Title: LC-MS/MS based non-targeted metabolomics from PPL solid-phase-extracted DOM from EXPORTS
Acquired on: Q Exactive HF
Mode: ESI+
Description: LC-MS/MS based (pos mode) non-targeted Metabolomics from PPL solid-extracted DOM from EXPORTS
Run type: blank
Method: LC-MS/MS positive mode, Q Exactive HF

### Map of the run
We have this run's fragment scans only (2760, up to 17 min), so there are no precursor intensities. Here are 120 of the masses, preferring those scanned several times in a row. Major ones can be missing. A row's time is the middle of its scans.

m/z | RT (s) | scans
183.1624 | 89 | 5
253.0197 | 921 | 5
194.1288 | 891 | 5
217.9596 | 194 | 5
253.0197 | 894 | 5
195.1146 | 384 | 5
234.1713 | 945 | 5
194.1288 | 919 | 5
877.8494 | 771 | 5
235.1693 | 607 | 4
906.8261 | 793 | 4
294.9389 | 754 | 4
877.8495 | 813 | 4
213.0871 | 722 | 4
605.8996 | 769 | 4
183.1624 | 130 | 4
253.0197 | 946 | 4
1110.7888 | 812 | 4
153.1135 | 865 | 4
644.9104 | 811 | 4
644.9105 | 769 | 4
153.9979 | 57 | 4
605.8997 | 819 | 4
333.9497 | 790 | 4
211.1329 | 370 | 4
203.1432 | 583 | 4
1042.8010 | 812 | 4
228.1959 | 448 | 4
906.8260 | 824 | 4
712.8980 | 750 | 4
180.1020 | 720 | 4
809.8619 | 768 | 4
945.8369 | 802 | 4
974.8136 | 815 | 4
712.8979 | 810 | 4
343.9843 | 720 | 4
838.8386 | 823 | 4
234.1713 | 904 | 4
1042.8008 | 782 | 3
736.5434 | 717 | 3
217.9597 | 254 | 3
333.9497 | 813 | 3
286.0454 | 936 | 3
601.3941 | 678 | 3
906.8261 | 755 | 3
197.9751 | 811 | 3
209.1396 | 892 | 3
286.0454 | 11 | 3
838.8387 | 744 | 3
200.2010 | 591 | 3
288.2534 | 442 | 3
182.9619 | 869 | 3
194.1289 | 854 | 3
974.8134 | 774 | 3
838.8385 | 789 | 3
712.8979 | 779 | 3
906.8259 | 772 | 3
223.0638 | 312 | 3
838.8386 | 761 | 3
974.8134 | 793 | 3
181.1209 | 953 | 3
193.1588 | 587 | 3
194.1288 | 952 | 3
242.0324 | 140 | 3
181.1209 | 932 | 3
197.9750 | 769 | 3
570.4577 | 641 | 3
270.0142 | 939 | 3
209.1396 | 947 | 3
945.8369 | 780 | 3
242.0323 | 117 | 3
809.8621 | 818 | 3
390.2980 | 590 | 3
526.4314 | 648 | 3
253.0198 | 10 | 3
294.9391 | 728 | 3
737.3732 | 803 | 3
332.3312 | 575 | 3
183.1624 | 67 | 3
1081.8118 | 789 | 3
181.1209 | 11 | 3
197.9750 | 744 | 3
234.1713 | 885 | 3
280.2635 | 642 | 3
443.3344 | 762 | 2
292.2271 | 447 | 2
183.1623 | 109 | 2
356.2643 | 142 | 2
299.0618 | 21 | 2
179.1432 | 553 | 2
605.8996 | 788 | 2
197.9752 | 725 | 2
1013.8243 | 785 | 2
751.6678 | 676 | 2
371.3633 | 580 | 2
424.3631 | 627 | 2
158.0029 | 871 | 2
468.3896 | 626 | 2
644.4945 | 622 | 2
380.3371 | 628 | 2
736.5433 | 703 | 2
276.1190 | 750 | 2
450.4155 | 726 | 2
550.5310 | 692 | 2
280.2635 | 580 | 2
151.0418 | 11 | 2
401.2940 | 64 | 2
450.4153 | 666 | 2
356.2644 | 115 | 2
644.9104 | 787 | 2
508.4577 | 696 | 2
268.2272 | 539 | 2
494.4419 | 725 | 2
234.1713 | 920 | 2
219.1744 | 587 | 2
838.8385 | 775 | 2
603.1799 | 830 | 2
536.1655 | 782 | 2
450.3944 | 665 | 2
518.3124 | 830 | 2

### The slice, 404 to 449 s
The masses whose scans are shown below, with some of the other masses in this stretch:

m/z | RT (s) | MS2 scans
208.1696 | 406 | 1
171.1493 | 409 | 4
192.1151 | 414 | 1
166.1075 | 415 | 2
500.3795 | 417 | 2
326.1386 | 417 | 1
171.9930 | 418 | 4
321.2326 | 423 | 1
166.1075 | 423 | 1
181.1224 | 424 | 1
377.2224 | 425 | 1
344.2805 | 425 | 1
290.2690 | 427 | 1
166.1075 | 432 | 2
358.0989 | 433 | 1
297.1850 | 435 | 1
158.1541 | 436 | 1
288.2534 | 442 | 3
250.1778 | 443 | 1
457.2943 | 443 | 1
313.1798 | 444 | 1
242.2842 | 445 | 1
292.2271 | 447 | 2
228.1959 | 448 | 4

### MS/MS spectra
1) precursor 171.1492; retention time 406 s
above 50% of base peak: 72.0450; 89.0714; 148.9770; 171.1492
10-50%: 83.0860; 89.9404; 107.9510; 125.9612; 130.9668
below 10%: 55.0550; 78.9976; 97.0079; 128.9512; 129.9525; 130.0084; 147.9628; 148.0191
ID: Ion C9H19N2O+, likely [M+H]+ of C9H18N2O; structure open. (p = 0.88).
Peaks: 55.0550 C4H7+ loss of C5H12N2O | 72.0450 C3H6NO+ loss of C6H13N | 83.0860 C6H11+ loss of C3H8N2O | 89.0714 C3H9N2O+ loss of C6H10 | 171.1492 C9H19N2O+ (precursor)
Chance of each structure for C9H18N2O [M+H]+: 3-Cyclohexyl-1,1-dimethylurea, CN(C)C(=O)NC1CCCCC1 (49%) | none of these (51%)

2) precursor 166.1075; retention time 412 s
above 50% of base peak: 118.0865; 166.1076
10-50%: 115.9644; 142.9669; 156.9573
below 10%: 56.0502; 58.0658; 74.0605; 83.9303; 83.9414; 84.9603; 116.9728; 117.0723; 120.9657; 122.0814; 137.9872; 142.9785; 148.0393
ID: Composition C6H16NO4+; not identified further. (p = 0.93).
Peaks: 56.0502 C3H6N+ | 58.0658 C3H8N+ loss of C3H8O4 | 74.0605 C3H8NO+ loss of C3H8O3 | 118.0865 C5H12NO2+ loss of CH4O2 | 122.0814 C4H12NO3+ loss of C2H4O | 166.1076 C6H16NO4+ (precursor)
Chance of each structure for C6H15NO4 [M+H]+: 2-hydroxy-N,N-bis(2-hydroxyethyl)ethanamine oxide, [O-][N+](CCO)(CCO)CCO (48%) | none of these (52%)

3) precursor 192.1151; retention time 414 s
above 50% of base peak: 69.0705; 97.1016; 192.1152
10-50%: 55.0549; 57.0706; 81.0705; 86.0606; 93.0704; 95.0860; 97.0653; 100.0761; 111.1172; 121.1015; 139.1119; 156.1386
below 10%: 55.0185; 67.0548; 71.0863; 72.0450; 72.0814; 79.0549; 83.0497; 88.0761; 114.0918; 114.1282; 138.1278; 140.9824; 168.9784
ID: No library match. Formula: undetermined. Mass differences fit HCl to 156.1386. Low-mass fragments fit 156.1386 C9H18NO+, 139.1119 C9H15O+, 121.1015 C9H13+, 114.1282 C7H16N+, 114.0918 C6H12NO+, 111.1172 C8H15+, 100.0761 C5H10NO+, 97.1016 C7H13+, 97.0653 C6H9O+, 95.0860 C7H11+, 93.0704 C7H9+, 88.0761 C4H10NO+, 86.0606 C4H8NO+, 83.0497 C5H7O+, 81.0705 C6H9+, 79.0549 C6H7+, 72.0814 C4H10N+, 72.0450 C3H6NO+, 69.0705 C5H9+, 67.0548 C5H7+, 55.0185 C3H3O+.

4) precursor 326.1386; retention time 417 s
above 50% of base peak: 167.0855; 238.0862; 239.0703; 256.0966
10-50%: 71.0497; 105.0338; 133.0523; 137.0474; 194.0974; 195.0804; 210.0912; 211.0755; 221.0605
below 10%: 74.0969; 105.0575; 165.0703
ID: Ion C19H20NO4+, likely [M+H]+ of C19H19NO4; structure open. (p = 0.85).
Peaks: 71.0497 C4H7O+ | 74.0969 C4H12N+ | 105.0338 C7H5O+ | 133.0523 C8H7NO+• | 137.0474 C7H7NO2+• | 165.0703 C13H9+ loss of C6H11NO4 | 167.0855 C13H11+ loss of C6H9NO4 | 194.0974 C14H12N+ loss of C5H8O4 | 195.0804 C14H11O+ loss of C5H9NO3 | 210.0912 C14H12NO+ loss of C5H8O3 | 211.0755 C14H11O2+ loss of C5H9NO2 | 221.0605 C15H9O2+ loss of C4H11NO2 | 238.0862 C15H12NO2+ loss of C4H8O2 | 239.0703 C15H11O3+ loss of C4H9NO

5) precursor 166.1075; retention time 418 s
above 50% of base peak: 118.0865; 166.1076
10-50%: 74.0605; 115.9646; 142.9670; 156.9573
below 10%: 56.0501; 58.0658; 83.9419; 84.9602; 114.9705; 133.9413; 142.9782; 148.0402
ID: Composition C6H16NO4+; not identified further. (p = 0.93).
Peaks: 56.0501 C3H6N+ | 58.0658 C3H8N+ loss of C3H8O4 | 74.0605 C3H8NO+ loss of C3H8O3 | 118.0865 C5H12NO2+ loss of CH4O2 | 166.1076 C6H16NO4+ (precursor)
Chance of each structure for C6H15NO4 [M+H]+: 2-hydroxy-N,N-bis(2-hydroxyethyl)ethanamine oxide, [O-][N+](CCO)(CCO)CCO (48%) | none of these (52%)

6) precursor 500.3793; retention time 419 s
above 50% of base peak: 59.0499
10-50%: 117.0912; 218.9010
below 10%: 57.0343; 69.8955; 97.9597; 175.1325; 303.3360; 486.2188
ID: [M+NH4]+ of C24H50O9; best candidate, uncertain: PPG (8), CC(O)COC(C)COC(C)COC(C)COC(C)COC(C)COC(C)COC(C)CO. (p = 0.59). Class: Organooxygen compounds. A better scan would help confirm this.
Peaks: 57.0343 C3H5O+ | 59.0499 C3H7O+ | 117.0912 C6H13O2+ | 175.1325 C9H19O3+
Chance of each structure for C24H50O9 [M+NH4]+: PPG (8), CC(O)COC(C)COC(C)COC(C)COC(C)COC(C)COC(C)COC(C)CO (59%) | CC(O)COC(C)COC(C)COC(C)COCC(C)OCC(C)OCC(C)OCC(C)O (6%) | none of these (35%)

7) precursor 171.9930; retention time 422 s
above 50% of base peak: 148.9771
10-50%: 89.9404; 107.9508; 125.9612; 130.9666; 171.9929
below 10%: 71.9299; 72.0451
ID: Reads as inorganic or metal-containing ion. (p = 0.80)

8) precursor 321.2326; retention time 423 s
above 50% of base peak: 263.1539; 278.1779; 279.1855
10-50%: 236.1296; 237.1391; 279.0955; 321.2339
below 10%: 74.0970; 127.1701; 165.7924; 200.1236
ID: Ion C22H29N2+, likely [M+H]+ of C22H28N2; structure open. (p = 0.76).
Peaks: 74.0970 C4H12N+ | 237.1391 C16H17N2+ loss of C6H12 | 278.1779 C19H22N2+• | 279.1855 C19H23N2+ loss of C3H6 | 321.2339 C22H29N2+ (precursor)

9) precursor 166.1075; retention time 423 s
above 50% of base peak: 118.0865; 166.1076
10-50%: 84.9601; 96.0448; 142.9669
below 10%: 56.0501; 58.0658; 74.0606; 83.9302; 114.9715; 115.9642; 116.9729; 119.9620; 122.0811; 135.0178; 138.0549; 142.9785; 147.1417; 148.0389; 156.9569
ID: Composition C6H16NO4+; not identified further. (p = 0.93).
Peaks: 56.0501 C3H6N+ | 58.0658 C3H8N+ loss of C3H8O4 | 74.0606 C3H8NO+ loss of C3H8O3 | 96.0448 C5H6NO+ | 118.0865 C5H12NO2+ loss of CH4O2 | 122.0811 C4H12NO3+ loss of C2H4O | 166.1076 C6H16NO4+ (precursor)
Chance of each structure for C6H15NO4 [M+H]+: 2-hydroxy-N,N-bis(2-hydroxyethyl)ethanamine oxide, [O-][N+](CCO)(CCO)CCO (48%) | none of these (52%)

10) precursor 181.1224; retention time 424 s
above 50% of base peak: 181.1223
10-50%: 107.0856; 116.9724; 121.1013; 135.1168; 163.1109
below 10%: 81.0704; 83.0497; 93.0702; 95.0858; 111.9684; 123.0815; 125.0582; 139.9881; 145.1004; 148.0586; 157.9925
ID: [M+H]+ of C11H16O2, probably Dihydroactinidiolide, CC1(C)CCCC2(C)OC(=O)C=C12. (p = 0.84). Class: Benzofurans.
Peaks: 81.0704 C6H9+ loss of C5H8O2 | 83.0497 C5H7O+ loss of C6H10O | 93.0702 C7H9+ loss of C4H8O2 | 95.0858 C7H11+ loss of C4H6O2 | 107.0856 C8H11+ loss of C3H6O2 | 121.1013 C9H13+ loss of C2H4O2 | 123.0815 C8H11O+ loss of C3H6O | 135.1168 C10H15+ loss of CH2O2 | 181.1223 C11H17O2+ (precursor)
Chance of each structure for C11H16O2 [M+H]+: Dihydroactinidiolide, CC1(C)CCCC2(C)OC(=O)C=C12 (84%) | none of these (16%)

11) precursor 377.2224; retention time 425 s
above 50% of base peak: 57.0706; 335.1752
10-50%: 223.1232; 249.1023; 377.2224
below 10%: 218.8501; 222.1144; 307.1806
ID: Tentative composition C24H29N2O2+. (p = 0.87).
Peaks: 57.0706 C4H9+ | 223.1232 C15H15N2+ loss of C9H14O2 | 249.1023 C16H13N2O+ loss of C8H16O | 307.1806 C20H23N2O+ loss of C4H6O | 377.2224 C24H29N2O2+ (precursor)

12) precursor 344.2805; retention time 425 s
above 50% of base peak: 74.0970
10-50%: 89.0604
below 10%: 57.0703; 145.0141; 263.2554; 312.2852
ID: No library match. Ranked ion formulas (unconfirmed): C19H38NO4+ 0.40. Low-mass fragments fit 89.0604 C4H9O2+, 74.0970 C4H12N+, 57.0703 C4H9+.

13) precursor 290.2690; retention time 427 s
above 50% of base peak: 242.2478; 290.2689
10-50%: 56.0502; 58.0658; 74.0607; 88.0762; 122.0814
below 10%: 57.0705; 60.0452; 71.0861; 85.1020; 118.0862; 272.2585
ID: Ion C16H36NO3+, likely [M+H]+ of C16H35NO3; structure open. (p = 0.90). Class: Organonitrogen compounds.
Peaks: 56.0502 C3H6N+ | 57.0705 C4H9+ | 58.0658 C3H8N+ | 60.0452 C2H6NO+ | 71.0861 C5H11+ | 74.0607 C3H8NO+ | 88.0762 C4H10NO+ | 118.0862 C5H12NO2+ loss of C11H24O | 122.0814 C4H12NO3+ loss of C12H24 | 242.2478 C15H32NO+ loss of CH4O2 | 272.2585 C16H34NO2+ loss of H2O | 290.2689 C16H36NO3+ (precursor)
Chance of each structure for C16H35NO3 [M+H]+: N,N-bis(2-hydroxyethyl)dodecan-1-amine oxide, CCCCCCCCCCCC[N+]([O-])(CCO)CCO (49%) | none of these (51%)

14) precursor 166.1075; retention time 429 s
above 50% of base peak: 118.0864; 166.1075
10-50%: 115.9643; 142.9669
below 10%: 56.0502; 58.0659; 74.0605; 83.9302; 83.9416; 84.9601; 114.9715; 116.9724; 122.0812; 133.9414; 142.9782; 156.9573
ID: Composition C6H16NO4+; not identified further. (p = 0.93).
Peaks: 56.0502 C3H6N+ | 58.0659 C3H8N+ loss of C3H8O4 | 74.0605 C3H8NO+ loss of C3H8O3 | 118.0864 C5H12NO2+ loss of CH4O2 | 122.0812 C4H12NO3+ loss of C2H4O | 166.1075 C6H16NO4+ (precursor)
Chance of each structure for C6H15NO4 [M+H]+: 2-hydroxy-N,N-bis(2-hydroxyethyl)ethanamine oxide, [O-][N+](CCO)(CCO)CCO (48%) | none of these (52%)

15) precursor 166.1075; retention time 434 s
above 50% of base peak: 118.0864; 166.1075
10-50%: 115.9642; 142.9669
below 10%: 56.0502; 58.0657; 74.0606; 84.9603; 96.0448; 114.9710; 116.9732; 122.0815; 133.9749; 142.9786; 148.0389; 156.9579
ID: Composition C6H16NO4+; not identified further. (p = 0.93).
Peaks: 56.0502 C3H6N+ | 58.0657 C3H8N+ loss of C3H8O4 | 74.0606 C3H8NO+ loss of C3H8O3 | 96.0448 C5H6NO+ | 118.0864 C5H12NO2+ loss of CH4O2 | 166.1075 C6H16NO4+ (precursor)
Chance of each structure for C6H15NO4 [M+H]+: 2-hydroxy-N,N-bis(2-hydroxyethyl)ethanamine oxide, [O-][N+](CCO)(CCO)CCO (48%) | none of these (52%)

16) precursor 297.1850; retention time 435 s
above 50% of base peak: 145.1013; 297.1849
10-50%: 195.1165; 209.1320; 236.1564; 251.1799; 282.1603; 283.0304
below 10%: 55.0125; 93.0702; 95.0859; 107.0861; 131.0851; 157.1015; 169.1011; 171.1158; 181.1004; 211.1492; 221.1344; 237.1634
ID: Composition C20H25O2+; not identified further. (p = 1.00). Class: Prenol lipids.
Peaks: 93.0702 C7H9+ | 95.0859 C7H11+ | 107.0861 C8H11+ loss of C12H14O2 | 131.0851 C10H11+ loss of C10H14O2 | 145.1013 C11H13+ loss of C9H12O2 | 157.1015 C12H13+ loss of C8H12O2 | 169.1011 C13H13+ loss of C7H12O2 | 195.1165 C15H15+ loss of C5H10O2 | 211.1492 C16H19+ loss of C4H6O2 | 236.1564 C18H20+• | 251.1799 C19H23+ loss of CH2O2 | 297.1849 C20H25O2+ (precursor)

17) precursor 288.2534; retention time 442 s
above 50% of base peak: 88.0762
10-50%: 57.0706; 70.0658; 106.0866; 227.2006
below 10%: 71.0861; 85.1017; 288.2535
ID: Level 2: Lauryl diethanolamide | C16H33NO3 | [M+H]+ | CCCCCCCCCCCC(=O)N(CCO)CCO Chain isomers are possible. Compound class: Lipids and lipid-like molecules / Fatty Acyls.
Peaks: 57.0706 C4H9+ | 70.0658 C4H8N+ | 71.0861 C5H11+ | 85.1017 C6H13+ | 88.0762 C4H10NO+ | 106.0866 C4H12NO2+ loss of C12H22O | 227.2006 C14H27O2+ loss of C2H7NO | 288.2535 C16H34NO3+ (precursor)

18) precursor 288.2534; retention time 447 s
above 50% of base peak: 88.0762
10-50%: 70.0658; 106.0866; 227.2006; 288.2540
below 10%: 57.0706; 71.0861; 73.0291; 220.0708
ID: Neutral formula C16H33NO3 ([M+H]+); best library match Lauryl diethanolamide, SMILES CCCCCCCCCCCC(=O)N(CCO)CCO. Chain isomers are possible. Belongs to Lipids and lipid-like molecules > Fatty Acyls.
Peaks: 70.0658 C4H8N+ | 71.0861 C5H11+ | 88.0762 C4H10NO+ | 106.0866 C4H12NO2+ loss of C12H22O | 227.2006 C14H27O2+ loss of C2H7NO | 288.2540 C16H34NO3+ (precursor)

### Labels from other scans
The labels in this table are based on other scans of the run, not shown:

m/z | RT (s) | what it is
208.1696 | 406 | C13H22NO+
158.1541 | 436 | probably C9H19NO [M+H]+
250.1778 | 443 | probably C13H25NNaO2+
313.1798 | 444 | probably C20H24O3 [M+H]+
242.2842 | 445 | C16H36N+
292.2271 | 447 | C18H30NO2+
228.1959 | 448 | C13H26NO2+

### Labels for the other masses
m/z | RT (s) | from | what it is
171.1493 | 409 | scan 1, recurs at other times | probably C9H18N2O [M+H]+ (perhaps background, or a peak's tail)
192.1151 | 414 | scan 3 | unknown
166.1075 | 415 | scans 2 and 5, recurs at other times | C6H16NO4+ (perhaps background, or a peak's tail)
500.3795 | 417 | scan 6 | tentatively PPG (8), C24H50O9 [M+NH4]+, usually a lab contaminant
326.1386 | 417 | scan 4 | probably C19H19NO4 [M+H]+
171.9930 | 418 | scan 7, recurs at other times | probably an inorganic or metal-containing ion (perhaps background, or a peak's tail)
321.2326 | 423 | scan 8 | probably C22H28N2 [M+H]+
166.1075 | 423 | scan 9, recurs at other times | C6H16NO4+ (perhaps background, or a peak's tail)
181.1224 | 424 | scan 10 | likely Dihydroactinidiolide, C11H16O2 [M+H]+
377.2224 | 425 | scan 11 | tentatively C24H29N2O2+
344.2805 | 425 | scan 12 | unknown
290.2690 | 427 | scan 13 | probably C16H35NO3 [M+H]+
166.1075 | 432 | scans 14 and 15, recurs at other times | C6H16NO4+ (perhaps background, or a peak's tail)
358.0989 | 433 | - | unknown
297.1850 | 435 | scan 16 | C20H25O2+
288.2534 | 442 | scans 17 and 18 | putatively Lauryl diethanolamide or an isomer, C16H33NO3 [M+H]+, usually a lab contaminant
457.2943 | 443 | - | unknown